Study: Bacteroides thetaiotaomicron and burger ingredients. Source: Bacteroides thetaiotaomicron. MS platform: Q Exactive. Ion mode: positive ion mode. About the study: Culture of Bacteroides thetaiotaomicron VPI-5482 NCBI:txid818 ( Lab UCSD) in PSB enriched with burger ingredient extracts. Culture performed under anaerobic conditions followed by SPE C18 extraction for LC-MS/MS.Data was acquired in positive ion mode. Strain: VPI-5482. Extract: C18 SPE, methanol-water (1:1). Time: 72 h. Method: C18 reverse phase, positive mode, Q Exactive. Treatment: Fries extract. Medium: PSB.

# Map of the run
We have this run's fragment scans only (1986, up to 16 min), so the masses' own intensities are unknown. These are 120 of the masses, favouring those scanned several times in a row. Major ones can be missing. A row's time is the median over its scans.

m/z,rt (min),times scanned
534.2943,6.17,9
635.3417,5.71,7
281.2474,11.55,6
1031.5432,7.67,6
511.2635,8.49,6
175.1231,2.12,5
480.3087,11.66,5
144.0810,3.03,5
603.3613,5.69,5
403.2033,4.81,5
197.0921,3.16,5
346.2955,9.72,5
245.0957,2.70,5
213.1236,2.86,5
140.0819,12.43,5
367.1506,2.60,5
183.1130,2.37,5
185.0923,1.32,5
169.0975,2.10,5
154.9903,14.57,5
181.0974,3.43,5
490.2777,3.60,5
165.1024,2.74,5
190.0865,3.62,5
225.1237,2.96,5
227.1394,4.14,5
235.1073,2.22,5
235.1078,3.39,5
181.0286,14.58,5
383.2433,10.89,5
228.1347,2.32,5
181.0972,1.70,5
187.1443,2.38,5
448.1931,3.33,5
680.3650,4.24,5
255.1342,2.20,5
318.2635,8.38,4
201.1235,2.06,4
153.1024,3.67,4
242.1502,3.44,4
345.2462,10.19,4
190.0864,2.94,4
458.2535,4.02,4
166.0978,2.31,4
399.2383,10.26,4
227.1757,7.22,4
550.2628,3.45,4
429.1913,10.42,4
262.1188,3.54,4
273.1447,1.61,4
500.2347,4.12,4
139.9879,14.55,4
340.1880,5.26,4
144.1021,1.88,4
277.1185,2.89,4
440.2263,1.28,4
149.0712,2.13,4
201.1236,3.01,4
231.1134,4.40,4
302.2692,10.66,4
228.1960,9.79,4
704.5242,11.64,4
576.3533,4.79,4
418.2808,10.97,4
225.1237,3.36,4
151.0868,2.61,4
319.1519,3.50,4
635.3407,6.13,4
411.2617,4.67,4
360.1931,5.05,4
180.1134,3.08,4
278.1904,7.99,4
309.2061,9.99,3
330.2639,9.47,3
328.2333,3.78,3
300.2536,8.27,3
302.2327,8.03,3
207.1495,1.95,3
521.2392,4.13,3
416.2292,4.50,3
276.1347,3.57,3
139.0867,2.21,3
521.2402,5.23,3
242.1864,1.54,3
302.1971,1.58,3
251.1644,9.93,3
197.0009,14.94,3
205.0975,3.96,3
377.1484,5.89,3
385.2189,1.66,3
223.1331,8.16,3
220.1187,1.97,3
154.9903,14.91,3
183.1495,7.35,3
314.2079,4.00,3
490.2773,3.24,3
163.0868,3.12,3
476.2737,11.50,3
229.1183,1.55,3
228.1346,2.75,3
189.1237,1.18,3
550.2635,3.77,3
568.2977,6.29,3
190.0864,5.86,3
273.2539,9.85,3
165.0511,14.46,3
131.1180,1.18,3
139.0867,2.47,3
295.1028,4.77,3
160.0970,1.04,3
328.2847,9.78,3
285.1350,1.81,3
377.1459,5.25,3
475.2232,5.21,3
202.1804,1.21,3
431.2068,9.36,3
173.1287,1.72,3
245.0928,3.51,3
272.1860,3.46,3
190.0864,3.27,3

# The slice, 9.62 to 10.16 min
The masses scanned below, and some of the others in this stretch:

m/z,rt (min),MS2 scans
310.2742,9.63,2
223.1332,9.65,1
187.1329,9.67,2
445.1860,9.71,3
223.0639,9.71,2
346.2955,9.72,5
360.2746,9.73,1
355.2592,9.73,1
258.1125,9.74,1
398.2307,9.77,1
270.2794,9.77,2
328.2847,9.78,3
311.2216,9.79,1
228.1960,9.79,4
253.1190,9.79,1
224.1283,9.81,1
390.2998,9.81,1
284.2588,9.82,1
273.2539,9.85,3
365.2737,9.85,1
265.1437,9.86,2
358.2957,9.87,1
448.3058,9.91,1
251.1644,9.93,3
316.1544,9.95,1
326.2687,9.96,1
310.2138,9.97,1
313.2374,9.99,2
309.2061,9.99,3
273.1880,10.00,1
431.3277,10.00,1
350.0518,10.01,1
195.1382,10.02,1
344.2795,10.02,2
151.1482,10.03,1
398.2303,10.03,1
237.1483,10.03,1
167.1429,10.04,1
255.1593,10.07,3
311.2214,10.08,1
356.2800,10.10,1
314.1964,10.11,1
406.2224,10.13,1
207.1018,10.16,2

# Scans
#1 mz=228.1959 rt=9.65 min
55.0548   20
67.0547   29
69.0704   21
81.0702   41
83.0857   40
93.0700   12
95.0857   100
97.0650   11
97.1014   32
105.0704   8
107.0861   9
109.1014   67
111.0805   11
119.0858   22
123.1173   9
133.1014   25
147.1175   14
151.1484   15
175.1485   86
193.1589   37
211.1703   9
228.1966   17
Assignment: Composition C13H26NO2+; not identified further.
Peaks:
- 228.1966 = C13H26NO2+ (precursor)
- 211.1703 = C13H23O2+
- 193.1589 = C13H21O+
- 175.1485 = C13H19+
- 151.1484 = C11H19+
- 147.1175 = C11H15+
- 133.1014 = C10H13+
- 123.1173 = C9H15+
- 119.0858 = C9H11+
- 111.0805 = C7H11O+
- 109.1014 = C8H13+
- 107.0861 = C8H11+
- 105.0704 = C8H9+
- 97.1014 = C7H13+
- 97.0650 = C6H9O+
- 95.0857 = C7H11+
- 93.0700 = C7H9+
- 83.0857 = C6H11+
- 81.0702 = C6H9+
- 69.0704 = C5H9+
- 67.0547 = C5H7+
- 55.0548 = C4H7+

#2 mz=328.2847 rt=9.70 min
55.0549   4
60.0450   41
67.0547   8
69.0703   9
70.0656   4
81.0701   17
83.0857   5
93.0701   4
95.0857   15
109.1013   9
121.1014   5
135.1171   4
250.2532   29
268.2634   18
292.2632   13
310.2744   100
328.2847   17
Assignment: Composition C19H38NO3+; not identified further.
Peaks:
- 328.2847 = C19H38NO3+ (precursor)
- 310.2744 = C19H36NO2+
- 292.2632 = C19H34NO+
- 268.2634 = C17H34NO+
- 250.2532 = C17H32N+
- 135.1171 = C10H15+
- 121.1014 = C9H13+
- 109.1013 = C8H13+
- 95.0857 = C7H11+
- 93.0701 = C7H9+
- 83.0857 = C6H11+
- 81.0701 = C6H9+
- 70.0656 = C4H8N+
- 69.0703 = C5H9+
- 67.0547 = C5H7+
- 60.0450 = C2H6NO+
- 55.0549 = C4H7+

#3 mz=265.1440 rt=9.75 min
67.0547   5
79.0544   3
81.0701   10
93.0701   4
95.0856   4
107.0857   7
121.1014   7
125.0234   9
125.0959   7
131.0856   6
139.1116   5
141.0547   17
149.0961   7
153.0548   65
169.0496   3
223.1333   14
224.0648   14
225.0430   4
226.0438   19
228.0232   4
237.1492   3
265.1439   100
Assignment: Composition C15H21O4+; not identified further.
Peaks:
- 265.1439 = C15H21O4+ (precursor)
- 237.1492 = C14H21O3+
- 223.1333 = C13H19O3+
- 169.0496 = C8H9O4+
- 153.0548 = C8H9O3+
- 149.0961 = C10H13O+
- 141.0547 = C7H9O3+
- 139.1116 = C9H15O+
- 131.0856 = C10H11+
- 125.0959 = C8H13O+
- 125.0234 = C6H5O3+
- 121.1014 = C9H13+
- 107.0857 = C8H11+
- 95.0856 = C7H11+
- 93.0701 = C7H9+
- 81.0701 = C6H9+
- 79.0544 = C6H7+
- 67.0547 = C5H7+
Possible structures for C15H20O4 [M+H]+ (probability):
- COc1cc(C=CCCCCCC(C)=O)oc(=O)c1 (in silico) (13%)
- 4-methoxy-6-[(E)-2-(4-methoxycyclohexyl)ethenyl]pyran-2-one, COc1cc(C=CC2CCC(OC)CC2)oc(=O)c1 (3%)
- none of these (84%)

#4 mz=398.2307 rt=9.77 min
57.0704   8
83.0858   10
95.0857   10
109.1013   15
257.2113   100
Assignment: [M+H]+ of LPE 12:0, C17H36NO7P (rule-based lipid annotation).
Peaks:
- 257.2113 = C15H29O3+
- 109.1013 = C8H13+
- 95.0857 = C7H11+
- 83.0858 = C6H11+
- 57.0704 = C4H9+

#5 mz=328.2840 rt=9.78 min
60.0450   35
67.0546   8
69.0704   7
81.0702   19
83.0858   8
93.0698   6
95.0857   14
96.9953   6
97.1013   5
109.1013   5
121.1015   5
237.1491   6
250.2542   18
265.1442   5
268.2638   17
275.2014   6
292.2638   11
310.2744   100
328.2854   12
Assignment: Composition C19H38NO3+; not identified further.
Peaks:
- 328.2854 = C19H38NO3+ (precursor)
- 310.2744 = C19H36NO2+
- 292.2638 = C19H34NO+
- 268.2638 = C17H34NO+
- 250.2542 = C17H32N+
- 121.1015 = C9H13+
- 109.1013 = C8H13+
- 97.1013 = C7H13+
- 95.0857 = C7H11+
- 93.0698 = C7H9+
- 83.0858 = C6H11+
- 81.0702 = C6H9+
- 69.0704 = C5H9+
- 67.0546 = C5H7+
- 60.0450 = C2H6NO+

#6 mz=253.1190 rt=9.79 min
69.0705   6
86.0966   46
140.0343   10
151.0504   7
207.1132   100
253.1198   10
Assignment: Likely formula C12H16N2O4 ([M+H]+, ion C12H17N2O4+).
Peaks:
- 253.1198 = C12H17N2O4+ (precursor)
- 207.1132 = C11H15N2O2+
- 151.0504 = C7H7N2O2+
- 140.0343 = C6H6NO3+
- 86.0966 = C5H12N+
- 69.0705 = C5H9+
Possible structures for C12H16N2O4 [M+H]+ (probability):
- CCC(C)C(NC(=O)c1ncccc1O)C(=O)O (16%)
- none of these (84%)

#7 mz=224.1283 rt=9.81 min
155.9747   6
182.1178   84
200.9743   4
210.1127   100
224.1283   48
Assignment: Composition C12H18NO3+; not identified further. Likely class: Pyridines and derivatives.
Peaks:
- 224.1283 = C12H18NO3+ (precursor)
- 210.1127 = C11H16NO3+
- 182.1178 = C10H16NO2+

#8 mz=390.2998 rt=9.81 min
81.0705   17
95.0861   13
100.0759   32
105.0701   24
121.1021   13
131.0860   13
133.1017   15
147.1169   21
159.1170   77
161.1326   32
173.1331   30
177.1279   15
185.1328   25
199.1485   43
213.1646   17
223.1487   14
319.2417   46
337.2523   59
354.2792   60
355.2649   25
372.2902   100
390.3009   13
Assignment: Likely formula C24H39NO3 ([M+H]+, ion C24H40NO3+). Likely class: Steroids and steroid derivatives.
Peaks:
- 390.3009 = C24H40NO3+ (precursor)
- 372.2902 = C24H38NO2+
- 355.2649 = C24H35O2+
- 354.2792 = C24H36NO+
- 337.2523 = C24H33O+
- 319.2417 = C24H31+
- 213.1646 = C16H21+
- 199.1485 = C15H19+
- 185.1328 = C14H17+
- 177.1279 = C12H17O+
- 173.1331 = C13H17+
- 161.1326 = C12H17+
- 159.1170 = C12H15+
- 147.1169 = C11H15+
- 133.1017 = C10H13+
- 131.0860 = C10H11+
- 121.1021 = C9H13+
- 105.0701 = C8H9+
- 100.0759 = C5H10NO+
- 95.0861 = C7H11+
- 81.0705 = C6H9+
Possible structures for C24H39NO3 [M+H]+ (probability):
- CC(CCC(N)=O)C1CCC2C3C(=O)CC4CC(O)CCC4(C)C3CCC12C (13%)
- CC(CCC(N)=O)C1CCC2C3CC(=O)C4CC(O)CCC4(C)C3CCC12C (in silico) (11%)
- none of these (76%)

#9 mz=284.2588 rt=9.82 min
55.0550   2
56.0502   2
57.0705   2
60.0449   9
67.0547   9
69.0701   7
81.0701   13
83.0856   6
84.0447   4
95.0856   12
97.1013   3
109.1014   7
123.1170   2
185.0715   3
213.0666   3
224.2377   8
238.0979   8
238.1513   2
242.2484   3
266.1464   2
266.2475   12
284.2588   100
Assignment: Probably Cer 17:0;O2, C17H35NO3, as [M+H-H2O]+.
Peaks:
- 284.2588 = C17H34NO2+ (precursor)
- 266.2475 = C17H32NO+
- 242.2484 = C15H32NO+
- 224.2377 = C15H30N+
- 123.1170 = C9H15+
- 109.1014 = C8H13+
- 97.1013 = C7H13+
- 95.0856 = C7H11+
- 84.0447 = C4H6NO+
- 83.0856 = C6H11+
- 81.0701 = C6H9+
- 69.0701 = C5H9+
- 67.0547 = C5H7+
- 60.0449 = C2H6NO+
- 57.0705 = C4H9+
- 56.0502 = C3H6N+
- 55.0550 = C4H7+

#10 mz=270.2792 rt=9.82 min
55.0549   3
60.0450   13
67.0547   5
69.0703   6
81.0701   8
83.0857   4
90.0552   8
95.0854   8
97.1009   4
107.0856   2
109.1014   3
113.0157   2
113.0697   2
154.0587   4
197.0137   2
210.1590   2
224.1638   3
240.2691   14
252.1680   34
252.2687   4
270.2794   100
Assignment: Composition C17H36NO+; not identified further.
Peaks:
- 270.2794 = C17H36NO+ (precursor)
- 252.2687 = C17H34N+
- 240.2691 = C16H34N+
- 109.1014 = C8H13+
- 107.0856 = C8H11+
- 97.1009 = C7H13+
- 95.0854 = C7H11+
- 83.0857 = C6H11+
- 81.0701 = C6H9+
- 69.0703 = C5H9+
- 67.0547 = C5H7+
- 60.0450 = C2H6NO+
- 55.0549 = C4H7+
Possible structures for C17H35NO [M+H]+ (probability):
- 1-deoxymethyl-3-dehydrosphinganine, CCCCCCCCCCCCCCCC(=O)CN (10%)
- none of these (90%)

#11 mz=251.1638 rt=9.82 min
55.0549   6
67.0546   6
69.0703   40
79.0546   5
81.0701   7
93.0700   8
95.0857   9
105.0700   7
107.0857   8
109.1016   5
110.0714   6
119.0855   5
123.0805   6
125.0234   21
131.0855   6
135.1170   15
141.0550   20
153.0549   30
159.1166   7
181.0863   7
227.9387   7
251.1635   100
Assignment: Composition C15H23O3+; not identified further.
Peaks:
- 251.1635 = C15H23O3+ (precursor)
- 181.0863 = C10H13O3+
- 159.1166 = C12H15+
- 153.0549 = C8H9O3+
- 141.0550 = C7H9O3+
- 135.1170 = C10H15+
- 131.0855 = C10H11+
- 125.0234 = C6H5O3+
- 123.0805 = C8H11O+
- 119.0855 = C9H11+
- 109.1016 = C8H13+
- 107.0857 = C8H11+
- 105.0700 = C8H9+
- 95.0857 = C7H11+
- 93.0700 = C7H9+
- 81.0701 = C6H9+
- 79.0546 = C6H7+
- 69.0703 = C5H9+
- 67.0546 = C5H7+
- 55.0549 = C4H7+

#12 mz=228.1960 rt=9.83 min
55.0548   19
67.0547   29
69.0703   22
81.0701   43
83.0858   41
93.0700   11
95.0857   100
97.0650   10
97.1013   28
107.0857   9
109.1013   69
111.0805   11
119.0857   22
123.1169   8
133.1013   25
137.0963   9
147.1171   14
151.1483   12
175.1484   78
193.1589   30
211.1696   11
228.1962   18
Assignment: Composition C13H26NO2+; not identified further.
Peaks:
- 228.1962 = C13H26NO2+ (precursor)
- 211.1696 = C13H23O2+
- 193.1589 = C13H21O+
- 175.1484 = C13H19+
- 151.1483 = C11H19+
- 147.1171 = C11H15+
- 133.1013 = C10H13+
- 123.1169 = C9H15+
- 119.0857 = C9H11+
- 111.0805 = C7H11O+
- 109.1013 = C8H13+
- 107.0857 = C8H11+
- 97.1013 = C7H13+
- 97.0650 = C6H9O+
- 95.0857 = C7H11+
- 93.0700 = C7H9+
- 83.0858 = C6H11+
- 81.0701 = C6H9+
- 69.0703 = C5H9+
- 67.0547 = C5H7+
- 55.0548 = C4H7+

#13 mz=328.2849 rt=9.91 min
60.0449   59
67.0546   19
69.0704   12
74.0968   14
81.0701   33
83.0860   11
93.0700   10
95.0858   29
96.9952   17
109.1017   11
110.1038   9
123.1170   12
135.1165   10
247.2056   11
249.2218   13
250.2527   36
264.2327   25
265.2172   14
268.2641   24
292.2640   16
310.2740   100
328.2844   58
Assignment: Composition C19H38NO3+; not identified further.
Peaks:
- 328.2844 = C19H38NO3+ (precursor)
- 310.2740 = C19H36NO2+
- 292.2640 = C19H34NO+
- 268.2641 = C17H34NO+
- 265.2172 = C17H29O2+
- 264.2327 = C17H30NO+
- 250.2527 = C17H32N+
- 249.2218 = C17H29O+
- 247.2056 = C17H27O+
- 135.1165 = C10H15+
- 123.1170 = C9H15+
- 109.1017 = C8H13+
- 95.0858 = C7H11+
- 93.0700 = C7H9+
- 83.0860 = C6H11+
- 81.0701 = C6H9+
- 74.0968 = C4H12N+
- 69.0704 = C5H9+
- 67.0546 = C5H7+
- 60.0449 = C2H6NO+

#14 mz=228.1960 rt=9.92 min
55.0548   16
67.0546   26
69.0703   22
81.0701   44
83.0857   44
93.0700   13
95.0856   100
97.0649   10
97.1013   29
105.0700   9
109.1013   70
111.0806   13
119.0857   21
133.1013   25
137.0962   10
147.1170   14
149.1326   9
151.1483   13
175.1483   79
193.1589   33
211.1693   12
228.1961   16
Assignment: Composition C13H26NO2+; not identified further. Likely class: Fatty Acyls.
Peaks:
- 228.1961 = C13H26NO2+ (precursor)
- 211.1693 = C13H23O2+
- 193.1589 = C13H21O+
- 175.1483 = C13H19+
- 151.1483 = C11H19+
- 149.1326 = C11H17+
- 147.1170 = C11H15+
- 133.1013 = C10H13+
- 119.0857 = C9H11+
- 111.0806 = C7H11O+
- 109.1013 = C8H13+
- 105.0700 = C8H9+
- 97.1013 = C7H13+
- 97.0649 = C6H9O+
- 95.0856 = C7H11+
- 93.0700 = C7H9+
- 83.0857 = C6H11+
- 81.0701 = C6H9+
- 69.0703 = C5H9+
- 67.0546 = C5H7+
- 55.0548 = C4H7+

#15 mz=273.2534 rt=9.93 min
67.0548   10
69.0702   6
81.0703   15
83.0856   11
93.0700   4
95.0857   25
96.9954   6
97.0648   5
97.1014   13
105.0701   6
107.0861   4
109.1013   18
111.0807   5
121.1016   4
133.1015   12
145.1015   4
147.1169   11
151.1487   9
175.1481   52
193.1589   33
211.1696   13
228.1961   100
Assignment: Losses from the precursor: C2H7N to 228.1961. Fragments with one fitting formula: 109.1013 C8H13+, 97.1014 C7H13+, 95.0857 C7H11+, 83.0856 C6H11+, 69.0702 C5H9+, 67.0548 C5H7+. Tentative formulas, best first: C15H33N2O2+ 0.13.

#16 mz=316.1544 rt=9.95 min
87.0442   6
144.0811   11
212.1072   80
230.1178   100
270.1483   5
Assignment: Likely formula C18H21NO4 ([M+H]+, ion C18H22NO4+).
Peaks:
- 270.1483 = C17H20NO2+
- 230.1178 = C14H16NO2+
- 212.1072 = C14H14NO+
- 144.0811 = C10H10N+
- 87.0442 = C4H7O2+

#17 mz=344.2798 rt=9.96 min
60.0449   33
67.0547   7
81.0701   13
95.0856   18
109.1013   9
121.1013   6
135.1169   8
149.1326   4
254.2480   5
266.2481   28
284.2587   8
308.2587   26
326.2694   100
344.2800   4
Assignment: Level 3: related to Cer 20:1;O2, with +O -CH2 (+1.9793 Da). So [M+H]+ of C19H37NO4. The scaffold is a hypothesis.
Peaks:
- 344.2800 = C19H38NO4+ (precursor)
- 326.2694 = C19H36NO3+
- 308.2587 = C19H34NO2+
- 284.2587 = C17H34NO2+
- 266.2481 = C17H32NO+
- 254.2480 = C16H32NO+
- 149.1326 = C11H17+
- 135.1169 = C10H15+
- 121.1013 = C9H13+
- 109.1013 = C8H13+
- 95.0856 = C7H11+
- 81.0701 = C6H9+
- 67.0547 = C5H7+
- 60.0449 = C2H6NO+

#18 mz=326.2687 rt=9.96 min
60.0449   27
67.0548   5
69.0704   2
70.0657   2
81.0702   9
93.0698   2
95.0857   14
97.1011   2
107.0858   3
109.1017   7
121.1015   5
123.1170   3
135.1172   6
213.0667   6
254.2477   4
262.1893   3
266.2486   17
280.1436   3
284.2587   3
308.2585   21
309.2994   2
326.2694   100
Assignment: Comes out with scan 17, and together they fit one molecule, C19H37NO4, as [M+H]+ there and [M+H-H2O]+ here. So this ion is probably C19H36NO3+.
Peaks:
- 326.2694 = C19H36NO3+ (precursor)
- 308.2585 = C19H34NO2+
- 284.2587 = C17H34NO2+
- 266.2486 = C17H32NO+
- 254.2477 = C16H32NO+
- 135.1172 = C10H15+
- 123.1170 = C9H15+
- 121.1015 = C9H13+
- 109.1017 = C8H13+
- 107.0858 = C8H11+
- 97.1011 = C7H13+
- 95.0857 = C7H11+
- 93.0698 = C7H9+
- 81.0702 = C6H9+
- 70.0657 = C4H8N+
- 69.0704 = C5H9+
- 67.0548 = C5H7+
- 60.0449 = C2H6NO+

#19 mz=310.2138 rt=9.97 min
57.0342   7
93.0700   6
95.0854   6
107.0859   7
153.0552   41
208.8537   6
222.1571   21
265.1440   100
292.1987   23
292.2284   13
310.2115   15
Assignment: Fragments with one fitting formula: 153.0552 C8H9O3+, 107.0859 C8H11+, 95.0854 C7H11+, 93.0700 C7H9+, 57.0342 C3H5O+.

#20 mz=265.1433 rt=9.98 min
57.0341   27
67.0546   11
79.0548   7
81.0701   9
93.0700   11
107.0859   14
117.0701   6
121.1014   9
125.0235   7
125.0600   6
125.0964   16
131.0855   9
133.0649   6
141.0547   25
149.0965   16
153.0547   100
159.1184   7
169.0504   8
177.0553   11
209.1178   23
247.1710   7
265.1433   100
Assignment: Composition C15H21O4+; not identified further.
Peaks:
- 265.1433 = C15H21O4+ (precursor)
- 209.1178 = C12H17O3+
- 177.0553 = C10H9O3+
- 169.0504 = C8H9O4+
- 153.0547 = C8H9O3+
- 149.0965 = C10H13O+
- 141.0547 = C7H9O3+
- 133.0649 = C9H9O+
- 131.0855 = C10H11+
- 125.0964 = C8H13O+
- 125.0600 = C7H9O2+
- 125.0235 = C6H5O3+
- 121.1014 = C9H13+
- 117.0701 = C9H9+
- 107.0859 = C8H11+
- 93.0700 = C7H9+
- 81.0701 = C6H9+
- 79.0548 = C6H7+
- 67.0546 = C5H7+
- 57.0341 = C3H5O+
Possible structures for C15H20O4 [M+H]+ (probability):
- 6-[(E)-hept-5-en-2-yl]-4-hydroxy-3-propanoylpyran-2-one, CC=CCCC(C)c1cc(O)c(C(=O)CC)c(=O)o1 (16%)
- CCC(=O)CCCCC=Cc1cc(OC)cc(=O)o1 (in silico) (7%)
- none of these (77%)

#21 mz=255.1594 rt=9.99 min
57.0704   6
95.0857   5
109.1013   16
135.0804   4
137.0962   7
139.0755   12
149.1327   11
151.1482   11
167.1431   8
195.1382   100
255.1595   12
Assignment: Composition C14H23O4+; not identified further.
Peaks:
- 255.1595 = C14H23O4+ (precursor)
- 195.1382 = C12H19O2+
- 167.1431 = C11H19O+
- 151.1482 = C11H19+
- 149.1327 = C11H17+
- 139.0755 = C8H11O2+
- 137.0962 = C9H13O+
- 135.0804 = C9H11O+
- 109.1013 = C8H13+
- 95.0857 = C7H11+
- 57.0704 = C4H9+

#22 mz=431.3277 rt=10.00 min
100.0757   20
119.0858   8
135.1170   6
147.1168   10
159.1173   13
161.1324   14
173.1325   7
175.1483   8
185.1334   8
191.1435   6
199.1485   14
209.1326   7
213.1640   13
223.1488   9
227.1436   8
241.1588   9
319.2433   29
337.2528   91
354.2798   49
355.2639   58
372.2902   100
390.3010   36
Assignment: Best ion formula, uncertain: C26H43N2O3+.
Peaks:
- 390.3010 = C24H40NO3+
- 372.2902 = C24H38NO2+
- 355.2639 = C24H35O2+
- 354.2798 = C24H36NO+
- 337.2528 = C24H33O+
- 319.2433 = C24H31+
- 241.1588 = C17H21O+
- 227.1436 = C16H19O+
- 223.1488 = C17H19+
- 213.1640 = C16H21+
- 209.1326 = C16H17+
- 199.1485 = C15H19+
- 191.1435 = C13H19O+
- 185.1334 = C14H17+
- 175.1483 = C13H19+
- 173.1325 = C13H17+
- 161.1324 = C12H17+
- 159.1173 = C12H15+
- 147.1168 = C11H15+
- 135.1170 = C10H15+
- 119.0858 = C9H11+
- 100.0757 = C5H10NO+

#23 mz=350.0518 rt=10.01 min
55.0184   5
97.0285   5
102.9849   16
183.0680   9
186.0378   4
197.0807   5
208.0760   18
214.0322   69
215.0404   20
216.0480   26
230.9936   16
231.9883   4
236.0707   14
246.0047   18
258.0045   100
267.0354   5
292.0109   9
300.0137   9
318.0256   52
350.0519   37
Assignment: Likely formula C16H15NO4S2 ([M+H]+, ion C16H16NO4S2+).
Peaks:
- 350.0519 = C16H16NO4S2+ (precursor)
- 318.0256 = C15H12NO3S2+
- 300.0137 = C15H10NO2S2+
- 292.0109 = C13H10NO3S2+
- 258.0045 = C13H8NOS2+
- 246.0047 = C12H8NOS2+
- 236.0707 = C15H10NO2+
- 231.9883 = C11H6NOS2+
- 230.9936 = C12H7OS2+
- 216.0480 = C12H10NOS+
- 215.0404 = C12H9NOS+•
- 214.0322 = C12H8NOS+
- 208.0760 = C14H10NO+
- 197.0807 = C10H13O4+
- 186.0378 = C11H8NS+
- 102.9849 = C3H3O2S+
- 97.0285 = C5H5O2+
- 55.0184 = C3H3O+

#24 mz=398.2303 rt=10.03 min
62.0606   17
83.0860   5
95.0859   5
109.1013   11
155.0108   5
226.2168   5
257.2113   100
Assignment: [M+H]+ of LPE 12:0, C17H36NO7P (rule-based lipid annotation).
Peaks:
- 257.2113 = C15H29O3+
- 226.2168 = C14H28NO+
- 155.0108 = C3H8O5P+
- 109.1013 = C8H13+
- 95.0859 = C7H11+
- 83.0860 = C6H11+
- 62.0606 = C2H8NO+

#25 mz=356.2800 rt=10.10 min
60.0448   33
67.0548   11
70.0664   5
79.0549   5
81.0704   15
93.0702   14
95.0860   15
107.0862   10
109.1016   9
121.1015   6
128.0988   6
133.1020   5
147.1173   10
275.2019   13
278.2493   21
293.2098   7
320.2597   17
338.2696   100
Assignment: Likely formula C20H37NO4 ([M+H]+, ion C20H38NO4+).
Peaks:
- 338.2696 = C20H36NO3+
- 320.2597 = C20H34NO2+
- 278.2493 = C18H32NO+
- 275.2019 = C18H27O2+
- 147.1173 = C11H15+
- 133.1020 = C10H13+
- 121.1015 = C9H13+
- 109.1016 = C8H13+
- 107.0862 = C8H11+
- 95.0860 = C7H11+
- 93.0702 = C7H9+
- 81.0704 = C6H9+
- 79.0549 = C6H7+
- 67.0548 = C5H7+
- 60.0448 = C2H6NO+

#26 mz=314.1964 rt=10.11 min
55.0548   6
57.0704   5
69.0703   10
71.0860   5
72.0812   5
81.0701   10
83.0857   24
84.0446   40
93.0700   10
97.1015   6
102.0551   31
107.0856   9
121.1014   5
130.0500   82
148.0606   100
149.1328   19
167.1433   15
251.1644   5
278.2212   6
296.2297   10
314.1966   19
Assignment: Composition C16H28NO5+; not identified further.
Peaks:
- 314.1966 = C16H28NO5+ (precursor)
- 251.1644 = C15H23O3+
- 167.1433 = C11H19O+
- 149.1328 = C11H17+
- 148.0606 = C5H10NO4+
- 130.0500 = C5H8NO3+
- 121.1014 = C9H13+
- 107.0856 = C8H11+
- 102.0551 = C4H8NO2+
- 97.1015 = C7H13+
- 93.0700 = C7H9+
- 84.0446 = C4H6NO+
- 83.0857 = C6H11+
- 81.0701 = C6H9+
- 72.0812 = C4H10N+
- 71.0860 = C5H11+
- 69.0703 = C5H9+
- 57.0704 = C4H9+
- 55.0548 = C4H7+

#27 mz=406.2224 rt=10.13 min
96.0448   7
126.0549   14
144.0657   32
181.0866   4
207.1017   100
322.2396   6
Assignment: Tentative formulas, best first: C22H32NO6+ 0.83. Under C22H32NO6+: fragments: 207.1017 C12H15O3+, 181.0866 C10H13O3+.

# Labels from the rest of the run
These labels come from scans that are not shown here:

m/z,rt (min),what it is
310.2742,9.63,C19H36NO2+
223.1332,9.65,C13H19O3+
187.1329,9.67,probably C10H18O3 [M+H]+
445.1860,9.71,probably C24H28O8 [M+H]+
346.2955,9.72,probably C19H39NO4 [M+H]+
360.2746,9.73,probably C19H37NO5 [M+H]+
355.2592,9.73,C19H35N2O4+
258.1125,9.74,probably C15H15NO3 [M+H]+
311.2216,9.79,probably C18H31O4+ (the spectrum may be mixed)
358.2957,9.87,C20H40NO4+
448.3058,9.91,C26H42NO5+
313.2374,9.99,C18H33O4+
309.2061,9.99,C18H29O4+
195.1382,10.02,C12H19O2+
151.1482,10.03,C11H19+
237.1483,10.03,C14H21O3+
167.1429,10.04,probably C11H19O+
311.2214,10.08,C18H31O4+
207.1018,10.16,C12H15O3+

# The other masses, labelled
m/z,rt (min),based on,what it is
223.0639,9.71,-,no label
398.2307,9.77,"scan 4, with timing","LPE 12:0, C17H36NO7P [M+H]+, though it may just be [M+K]+ of the molecule that gives 360.2746 (C19H37NO5)"
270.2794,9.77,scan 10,C17H36NO+
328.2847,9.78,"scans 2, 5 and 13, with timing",probably [M+H-H2O]+ of the molecule that gives 346.2955 (C19H39NO4)
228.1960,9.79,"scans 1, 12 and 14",C13H26NO2+
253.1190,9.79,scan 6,probably C12H16N2O4 [M+H]+
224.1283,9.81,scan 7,C12H18NO3+
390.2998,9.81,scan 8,probably C24H39NO3 [M+H]+
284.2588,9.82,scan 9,"likely Cer 17:0;O2, C17H35NO3 [M+H-H2O]+"
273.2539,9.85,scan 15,no label
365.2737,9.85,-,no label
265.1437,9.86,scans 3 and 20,C15H21O4+
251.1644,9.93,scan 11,C15H23O3+
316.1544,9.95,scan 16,probably C18H21NO4 [M+H]+
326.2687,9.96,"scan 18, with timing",probably [M+H-H2O]+ of the molecule that gives 344.2795 (C19H37NO4)
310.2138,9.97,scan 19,no label
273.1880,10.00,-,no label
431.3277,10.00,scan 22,tentatively C26H43N2O3+
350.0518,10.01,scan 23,probably C16H15NO4S2 [M+H]+
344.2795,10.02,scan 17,probably C19H37NO4 [M+H]+
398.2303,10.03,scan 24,"LPE 12:0, C17H36NO7P [M+H]+"
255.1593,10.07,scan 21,C14H23O4+
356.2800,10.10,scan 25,probably C20H37NO4 [M+H]+
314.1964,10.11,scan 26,C16H28NO5+
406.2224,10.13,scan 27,no label

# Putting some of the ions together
- At 9.72 min, 2 masses probably come from one molecule, C19H39NO4: 346.2955 [M+H]+ and 328.2847 [M+H-H2O]+.
- At 10.02 min, 2 masses probably come from one molecule, C19H37NO4: 344.2795 [M+H]+ and 326.2687 [M+H-H2O]+.